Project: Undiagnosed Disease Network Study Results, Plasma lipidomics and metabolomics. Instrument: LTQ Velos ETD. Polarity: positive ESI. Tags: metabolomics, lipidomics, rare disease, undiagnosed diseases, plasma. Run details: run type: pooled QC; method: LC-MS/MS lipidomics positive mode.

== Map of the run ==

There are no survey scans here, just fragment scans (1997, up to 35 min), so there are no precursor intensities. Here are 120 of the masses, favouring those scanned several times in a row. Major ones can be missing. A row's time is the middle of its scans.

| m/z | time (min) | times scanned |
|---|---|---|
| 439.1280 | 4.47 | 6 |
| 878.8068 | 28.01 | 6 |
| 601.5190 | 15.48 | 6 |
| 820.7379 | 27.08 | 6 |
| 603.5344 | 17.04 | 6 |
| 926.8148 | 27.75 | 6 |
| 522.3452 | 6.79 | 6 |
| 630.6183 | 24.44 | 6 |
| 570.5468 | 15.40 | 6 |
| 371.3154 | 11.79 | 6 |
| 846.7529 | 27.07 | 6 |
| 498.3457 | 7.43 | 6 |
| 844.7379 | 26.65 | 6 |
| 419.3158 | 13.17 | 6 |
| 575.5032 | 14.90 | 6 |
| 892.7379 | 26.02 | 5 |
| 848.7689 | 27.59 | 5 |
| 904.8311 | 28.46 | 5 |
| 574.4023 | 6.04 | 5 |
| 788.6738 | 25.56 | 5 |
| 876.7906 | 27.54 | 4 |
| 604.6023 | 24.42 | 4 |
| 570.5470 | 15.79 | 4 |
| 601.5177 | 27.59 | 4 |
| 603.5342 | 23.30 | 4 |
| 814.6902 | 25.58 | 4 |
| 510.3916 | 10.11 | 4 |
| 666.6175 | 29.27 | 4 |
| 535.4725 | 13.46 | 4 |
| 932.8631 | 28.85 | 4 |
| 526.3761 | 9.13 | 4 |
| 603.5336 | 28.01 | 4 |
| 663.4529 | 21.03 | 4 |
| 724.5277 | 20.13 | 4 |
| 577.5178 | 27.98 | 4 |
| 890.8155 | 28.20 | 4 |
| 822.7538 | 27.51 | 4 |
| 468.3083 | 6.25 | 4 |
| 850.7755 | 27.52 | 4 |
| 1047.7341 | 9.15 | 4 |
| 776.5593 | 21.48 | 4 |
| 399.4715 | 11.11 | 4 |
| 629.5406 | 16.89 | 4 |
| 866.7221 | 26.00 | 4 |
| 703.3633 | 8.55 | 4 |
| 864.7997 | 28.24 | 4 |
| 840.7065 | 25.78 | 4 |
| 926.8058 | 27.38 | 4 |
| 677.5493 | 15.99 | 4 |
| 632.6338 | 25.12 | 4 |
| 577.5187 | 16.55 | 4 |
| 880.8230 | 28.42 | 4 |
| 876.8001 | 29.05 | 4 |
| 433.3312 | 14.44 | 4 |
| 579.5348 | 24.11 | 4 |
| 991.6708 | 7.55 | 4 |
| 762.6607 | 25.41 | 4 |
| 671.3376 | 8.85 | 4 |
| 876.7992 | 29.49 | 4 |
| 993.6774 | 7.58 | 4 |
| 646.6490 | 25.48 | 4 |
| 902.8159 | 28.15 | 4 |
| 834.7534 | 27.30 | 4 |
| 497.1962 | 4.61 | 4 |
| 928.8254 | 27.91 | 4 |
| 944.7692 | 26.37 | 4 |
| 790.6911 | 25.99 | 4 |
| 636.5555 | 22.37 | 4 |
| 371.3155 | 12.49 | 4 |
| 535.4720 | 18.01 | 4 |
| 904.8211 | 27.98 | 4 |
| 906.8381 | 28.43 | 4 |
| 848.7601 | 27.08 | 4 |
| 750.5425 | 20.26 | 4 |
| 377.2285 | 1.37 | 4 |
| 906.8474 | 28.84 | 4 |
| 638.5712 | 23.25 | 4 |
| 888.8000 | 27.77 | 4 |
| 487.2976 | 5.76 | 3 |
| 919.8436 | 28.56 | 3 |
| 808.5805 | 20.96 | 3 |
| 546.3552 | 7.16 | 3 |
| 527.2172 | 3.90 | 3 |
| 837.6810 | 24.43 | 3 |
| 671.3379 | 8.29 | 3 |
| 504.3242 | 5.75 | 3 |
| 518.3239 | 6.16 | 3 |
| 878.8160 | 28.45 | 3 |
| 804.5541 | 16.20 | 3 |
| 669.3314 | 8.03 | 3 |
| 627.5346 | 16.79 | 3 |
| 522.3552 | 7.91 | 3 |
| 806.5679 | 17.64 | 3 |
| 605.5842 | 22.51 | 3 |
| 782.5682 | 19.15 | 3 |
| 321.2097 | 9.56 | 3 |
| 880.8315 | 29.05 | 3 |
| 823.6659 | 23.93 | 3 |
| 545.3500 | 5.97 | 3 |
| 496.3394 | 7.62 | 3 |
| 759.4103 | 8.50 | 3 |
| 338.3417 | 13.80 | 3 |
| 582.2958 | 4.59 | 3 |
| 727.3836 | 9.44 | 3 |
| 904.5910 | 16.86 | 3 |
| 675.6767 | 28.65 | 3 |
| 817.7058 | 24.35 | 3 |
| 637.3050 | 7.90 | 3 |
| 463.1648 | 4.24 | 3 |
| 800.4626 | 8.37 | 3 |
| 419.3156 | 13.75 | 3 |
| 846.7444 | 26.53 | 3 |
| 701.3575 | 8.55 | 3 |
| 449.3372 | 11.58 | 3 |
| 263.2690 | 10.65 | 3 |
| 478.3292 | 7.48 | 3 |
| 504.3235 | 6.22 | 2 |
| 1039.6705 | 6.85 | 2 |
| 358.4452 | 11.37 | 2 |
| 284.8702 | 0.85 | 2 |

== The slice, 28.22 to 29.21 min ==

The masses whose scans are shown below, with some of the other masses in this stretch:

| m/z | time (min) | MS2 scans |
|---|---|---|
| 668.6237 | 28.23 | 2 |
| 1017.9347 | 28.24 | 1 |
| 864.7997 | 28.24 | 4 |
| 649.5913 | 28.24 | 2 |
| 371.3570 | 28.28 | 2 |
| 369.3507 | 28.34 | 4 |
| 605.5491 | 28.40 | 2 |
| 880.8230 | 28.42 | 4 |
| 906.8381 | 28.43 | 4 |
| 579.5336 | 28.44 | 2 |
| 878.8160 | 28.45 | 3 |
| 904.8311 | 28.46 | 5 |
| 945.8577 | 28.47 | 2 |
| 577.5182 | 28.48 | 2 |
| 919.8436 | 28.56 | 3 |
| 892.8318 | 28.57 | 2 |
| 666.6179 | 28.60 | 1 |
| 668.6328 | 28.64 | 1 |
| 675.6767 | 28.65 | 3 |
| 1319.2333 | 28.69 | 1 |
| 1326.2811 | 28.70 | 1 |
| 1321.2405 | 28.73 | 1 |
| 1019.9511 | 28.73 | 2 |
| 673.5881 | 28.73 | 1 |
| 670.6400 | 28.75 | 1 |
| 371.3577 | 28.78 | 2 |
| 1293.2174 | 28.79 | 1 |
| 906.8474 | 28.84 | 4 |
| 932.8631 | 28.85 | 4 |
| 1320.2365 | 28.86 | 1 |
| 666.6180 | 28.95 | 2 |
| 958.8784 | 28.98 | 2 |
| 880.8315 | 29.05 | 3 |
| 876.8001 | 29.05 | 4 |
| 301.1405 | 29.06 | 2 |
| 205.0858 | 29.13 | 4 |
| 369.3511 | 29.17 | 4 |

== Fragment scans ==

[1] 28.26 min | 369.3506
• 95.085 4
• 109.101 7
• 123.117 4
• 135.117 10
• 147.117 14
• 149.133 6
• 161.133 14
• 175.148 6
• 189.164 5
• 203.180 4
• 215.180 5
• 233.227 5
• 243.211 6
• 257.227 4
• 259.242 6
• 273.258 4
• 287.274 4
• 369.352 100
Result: Composition C27H45+; not identified further. (p = 1.00).
Fragment ions:
95.085 = C7H11+
109.101 = C8H13+
123.117 = C9H15+
135.117 = C10H15+
147.117 = C11H15+
149.133 = C11H17+
161.133 = C12H17+
175.148 = C13H19+
189.164 = C14H21+
203.180 = C15H23+
215.180 = C16H23+
233.227 = C17H29+
243.211 = C18H27+
257.227 = C19H29+
259.242 = C19H31+
273.258 = C20H33+ (C7H12 lost)
287.274 = C21H35+ (C6H10 lost)
369.352 = C27H45+ precursor

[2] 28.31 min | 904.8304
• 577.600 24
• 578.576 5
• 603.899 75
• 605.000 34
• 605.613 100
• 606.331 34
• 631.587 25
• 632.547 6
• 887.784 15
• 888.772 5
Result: Tentative composition C57H110NO6+. Much of the strong signal is not assigned to this ion.

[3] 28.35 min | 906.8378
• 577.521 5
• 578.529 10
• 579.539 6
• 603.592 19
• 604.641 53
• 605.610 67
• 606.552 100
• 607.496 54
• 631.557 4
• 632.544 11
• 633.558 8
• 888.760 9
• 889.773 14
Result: Tentative composition C57H110NO6+. What was isolated is the M+2 isotope of that ion. (p = 0.62)

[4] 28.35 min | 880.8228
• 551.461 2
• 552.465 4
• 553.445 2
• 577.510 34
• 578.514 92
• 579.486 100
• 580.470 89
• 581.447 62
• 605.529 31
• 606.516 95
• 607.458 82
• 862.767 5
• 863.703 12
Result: Tentative composition C55H108NO6+. What was isolated is the M+2 isotope of that ion.

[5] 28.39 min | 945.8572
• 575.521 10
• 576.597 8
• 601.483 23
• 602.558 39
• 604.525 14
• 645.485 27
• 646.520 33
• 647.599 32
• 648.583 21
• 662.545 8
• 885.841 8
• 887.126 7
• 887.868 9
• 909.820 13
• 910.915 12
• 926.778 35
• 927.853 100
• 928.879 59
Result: Tentative composition C59H113N2O6+. Another ion of the same compound would help confirm this.

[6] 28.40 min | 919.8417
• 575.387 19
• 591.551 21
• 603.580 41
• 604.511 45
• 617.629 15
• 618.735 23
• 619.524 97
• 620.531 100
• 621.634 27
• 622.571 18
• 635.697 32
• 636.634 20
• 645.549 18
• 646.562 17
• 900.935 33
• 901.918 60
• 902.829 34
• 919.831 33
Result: Tentative composition C57H111N2O6+. Another ion of the same compound would help confirm this.

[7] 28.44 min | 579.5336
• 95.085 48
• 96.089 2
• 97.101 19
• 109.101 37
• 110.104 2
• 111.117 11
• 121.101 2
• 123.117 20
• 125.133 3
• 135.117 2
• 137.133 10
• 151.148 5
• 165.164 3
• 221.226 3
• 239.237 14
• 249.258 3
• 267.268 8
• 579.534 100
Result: Tentative composition C37H71O4+.
Fragment ions:
95.085 = C7H11+
97.101 = C7H13+
109.101 = C8H13+
111.117 = C8H15+
121.101 = C9H13+
123.117 = C9H15+
125.133 = C9H17+
137.133 = C10H17+
151.148 = C11H19+
165.164 = C12H21+
221.226 = C16H29+
239.237 = C16H31O+
249.258 = C18H33+
267.268 = C18H35O+
579.534 = C37H71O4+ precursor

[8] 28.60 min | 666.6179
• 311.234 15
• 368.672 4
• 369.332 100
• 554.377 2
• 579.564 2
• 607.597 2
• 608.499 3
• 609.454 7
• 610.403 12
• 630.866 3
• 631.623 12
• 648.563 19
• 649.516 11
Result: Tentative composition C45H80NO2+. A better scan would help confirm this. Much of the strong signal is not assigned to this ion.

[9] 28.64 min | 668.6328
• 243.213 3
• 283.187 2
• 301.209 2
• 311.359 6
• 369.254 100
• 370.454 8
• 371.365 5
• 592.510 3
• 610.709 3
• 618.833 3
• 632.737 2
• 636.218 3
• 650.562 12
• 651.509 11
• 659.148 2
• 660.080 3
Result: Tentative composition C45H82NO2+. A better scan would help confirm this. Much of the strong signal is not assigned to this ion.

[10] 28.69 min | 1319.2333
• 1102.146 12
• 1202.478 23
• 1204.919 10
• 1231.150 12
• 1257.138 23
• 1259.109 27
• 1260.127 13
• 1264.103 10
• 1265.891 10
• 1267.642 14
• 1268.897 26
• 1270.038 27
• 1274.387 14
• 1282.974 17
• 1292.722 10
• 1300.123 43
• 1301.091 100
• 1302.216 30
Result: Composition C90H160NO4+; not identified further. Another ion of the same compound would help confirm this.

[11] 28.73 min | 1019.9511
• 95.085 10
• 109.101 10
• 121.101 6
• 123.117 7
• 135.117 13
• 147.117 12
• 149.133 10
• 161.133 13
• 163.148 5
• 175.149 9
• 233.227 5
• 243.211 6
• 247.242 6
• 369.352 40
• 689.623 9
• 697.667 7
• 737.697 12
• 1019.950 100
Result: Ion C72H123O2+, likely [M+H]+ of C72H122O2; structure open. A better scan would help confirm this. (p = 0.71).
Ranked candidates for C72H122O2 [M+H]+:
CC(C)CCCC(C)C1CCC2C3CC=C4CC(CCCCCCCCC=CCCCCCCCC(=O)OC5CCC6(C)C(=CCC7C6CCC6(C)C(C(C)CCCC(C)C)CCC76)C5)CCC4(C)C3CCC12C: 0.25
something else: 0.75
Fragment ions:
95.085 = C7H11+
109.101 = C8H13+
121.101 = C9H13+
123.117 = C9H15+
135.117 = C10H15+
147.117 = C11H15+
149.133 = C11H17+
161.133 = C12H17+
163.148 = C12H19+
175.149 = C13H19+
233.227 = C17H29+
243.211 = C18H27+
247.242 = C18H31+
369.352 = C27H45+
689.623 = C48H81O2+
697.667 = C51H85+
737.697 = C54H89+
1019.950 = C72H123O2+ precursor

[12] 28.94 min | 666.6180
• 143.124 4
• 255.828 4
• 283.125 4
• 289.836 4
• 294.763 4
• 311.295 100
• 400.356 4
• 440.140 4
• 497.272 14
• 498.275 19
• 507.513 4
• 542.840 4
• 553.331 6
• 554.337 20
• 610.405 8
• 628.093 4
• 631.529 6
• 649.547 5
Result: Likely the lipid CE 18:2 (C45H76O2, [M+NH4]+). A better scan would help confirm this. (p = 0.80).
Fragment ions:
311.295 = C20H39O2+
400.356 = C27H46NO+

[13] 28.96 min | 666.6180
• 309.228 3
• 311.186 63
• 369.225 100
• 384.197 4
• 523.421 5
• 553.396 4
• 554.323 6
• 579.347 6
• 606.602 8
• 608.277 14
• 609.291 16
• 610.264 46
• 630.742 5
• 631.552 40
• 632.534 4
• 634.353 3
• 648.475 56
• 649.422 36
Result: Tentative composition C45H80NO2+. A better scan would help confirm this. Much of the strong signal is not assigned to this ion.

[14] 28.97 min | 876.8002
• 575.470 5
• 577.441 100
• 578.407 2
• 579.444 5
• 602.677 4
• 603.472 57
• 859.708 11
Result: Composition C55H106NO6+; not identified further. A better scan would help confirm this. Much of the strong signal is not assigned to this ion.

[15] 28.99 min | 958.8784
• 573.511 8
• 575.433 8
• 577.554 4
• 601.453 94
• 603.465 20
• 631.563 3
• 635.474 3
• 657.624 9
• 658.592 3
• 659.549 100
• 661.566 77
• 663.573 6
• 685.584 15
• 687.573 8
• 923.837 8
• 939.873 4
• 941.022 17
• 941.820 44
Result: Tentative composition C61H116NO6+.

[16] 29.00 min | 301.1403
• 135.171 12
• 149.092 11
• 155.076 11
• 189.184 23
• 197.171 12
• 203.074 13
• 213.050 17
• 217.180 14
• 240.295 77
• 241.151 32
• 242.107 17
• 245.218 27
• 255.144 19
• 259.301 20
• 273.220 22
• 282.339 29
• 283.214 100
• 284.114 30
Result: Tentative composition C16H22NaO4+. A better scan would help confirm this. Much of the strong signal is not assigned to this ion.

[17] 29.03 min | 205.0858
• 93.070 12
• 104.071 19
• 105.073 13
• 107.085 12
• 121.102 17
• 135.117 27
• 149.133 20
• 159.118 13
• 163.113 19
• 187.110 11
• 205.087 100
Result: Composition C12H13O3+; not identified further. A better scan would help confirm this.

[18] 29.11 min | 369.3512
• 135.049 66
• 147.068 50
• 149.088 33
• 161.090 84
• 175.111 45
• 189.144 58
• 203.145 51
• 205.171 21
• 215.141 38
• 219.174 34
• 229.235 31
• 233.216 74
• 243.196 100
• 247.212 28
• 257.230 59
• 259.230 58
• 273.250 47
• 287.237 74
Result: Composition C27H45+; not identified further. A better scan would help confirm this. Much of the strong signal is not assigned to this ion.

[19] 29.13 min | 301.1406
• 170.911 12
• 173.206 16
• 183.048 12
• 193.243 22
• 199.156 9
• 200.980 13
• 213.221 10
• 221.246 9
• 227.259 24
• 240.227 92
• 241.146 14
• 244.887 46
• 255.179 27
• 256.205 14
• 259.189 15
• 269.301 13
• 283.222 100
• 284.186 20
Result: Tentative composition C16H22NaO4+. A better scan would help confirm this. Much of the strong signal is not assigned to this ion.

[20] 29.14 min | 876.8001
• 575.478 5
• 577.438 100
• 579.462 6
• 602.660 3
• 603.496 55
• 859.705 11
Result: Composition C55H106NO6+; not identified further. A better scan would help confirm this. Much of the strong signal is not assigned to this ion.

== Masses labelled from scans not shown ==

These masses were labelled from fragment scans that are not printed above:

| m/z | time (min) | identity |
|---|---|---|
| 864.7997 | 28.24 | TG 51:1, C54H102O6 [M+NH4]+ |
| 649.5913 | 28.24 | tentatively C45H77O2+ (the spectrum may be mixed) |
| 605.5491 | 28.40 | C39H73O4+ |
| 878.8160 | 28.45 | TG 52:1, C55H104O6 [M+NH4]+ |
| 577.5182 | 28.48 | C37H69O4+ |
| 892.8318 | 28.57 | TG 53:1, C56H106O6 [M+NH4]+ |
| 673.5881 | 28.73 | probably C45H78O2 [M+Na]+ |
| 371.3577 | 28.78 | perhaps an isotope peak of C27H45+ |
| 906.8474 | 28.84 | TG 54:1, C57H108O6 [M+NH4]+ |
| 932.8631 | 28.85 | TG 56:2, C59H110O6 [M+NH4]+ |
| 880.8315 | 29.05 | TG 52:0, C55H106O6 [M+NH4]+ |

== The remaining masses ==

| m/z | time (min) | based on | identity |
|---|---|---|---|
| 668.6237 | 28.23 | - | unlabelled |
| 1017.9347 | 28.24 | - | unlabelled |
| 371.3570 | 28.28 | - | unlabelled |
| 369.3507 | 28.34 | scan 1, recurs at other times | C27H45+ (perhaps background, or a peak's tail) |
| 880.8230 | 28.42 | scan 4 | perhaps an isotope peak of C55H108NO6+ |
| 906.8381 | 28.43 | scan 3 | perhaps an isotope peak of C57H110NO6+ |
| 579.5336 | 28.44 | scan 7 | tentatively C37H71O4+ |
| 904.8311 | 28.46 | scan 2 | tentatively C57H110NO6+ (the spectrum may be mixed) |
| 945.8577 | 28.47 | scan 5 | tentatively C59H113N2O6+ |
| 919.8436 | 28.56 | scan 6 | tentatively C57H111N2O6+ |
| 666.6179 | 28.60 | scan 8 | tentatively C45H80NO2+ (the spectrum may be mixed) |
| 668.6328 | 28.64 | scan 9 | tentatively C45H82NO2+ (the spectrum may be mixed) |
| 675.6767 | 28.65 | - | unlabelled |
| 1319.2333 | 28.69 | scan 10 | probably C90H160NO4+ |
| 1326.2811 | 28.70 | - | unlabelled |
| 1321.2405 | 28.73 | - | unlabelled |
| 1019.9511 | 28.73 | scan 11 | probably C72H122O2 [M+H]+ |
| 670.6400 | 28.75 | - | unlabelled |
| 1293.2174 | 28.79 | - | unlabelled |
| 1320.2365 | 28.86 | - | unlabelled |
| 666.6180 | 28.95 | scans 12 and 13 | likely CE 18:2, C45H76O2 [M+NH4]+ |
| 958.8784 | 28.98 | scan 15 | tentatively C61H116NO6+ |
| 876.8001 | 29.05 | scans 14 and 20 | probably C55H106NO6+ (the spectrum may be mixed) |
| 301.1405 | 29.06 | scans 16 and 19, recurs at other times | tentatively C16H22NaO4+ (the spectrum may be mixed) (perhaps background, or a peak's tail) |
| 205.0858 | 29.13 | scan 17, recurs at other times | probably C12H13O3+ (perhaps background, or a peak's tail) |
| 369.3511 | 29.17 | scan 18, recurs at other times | probably C27H45+ (the spectrum may be mixed) (perhaps background, or a peak's tail) |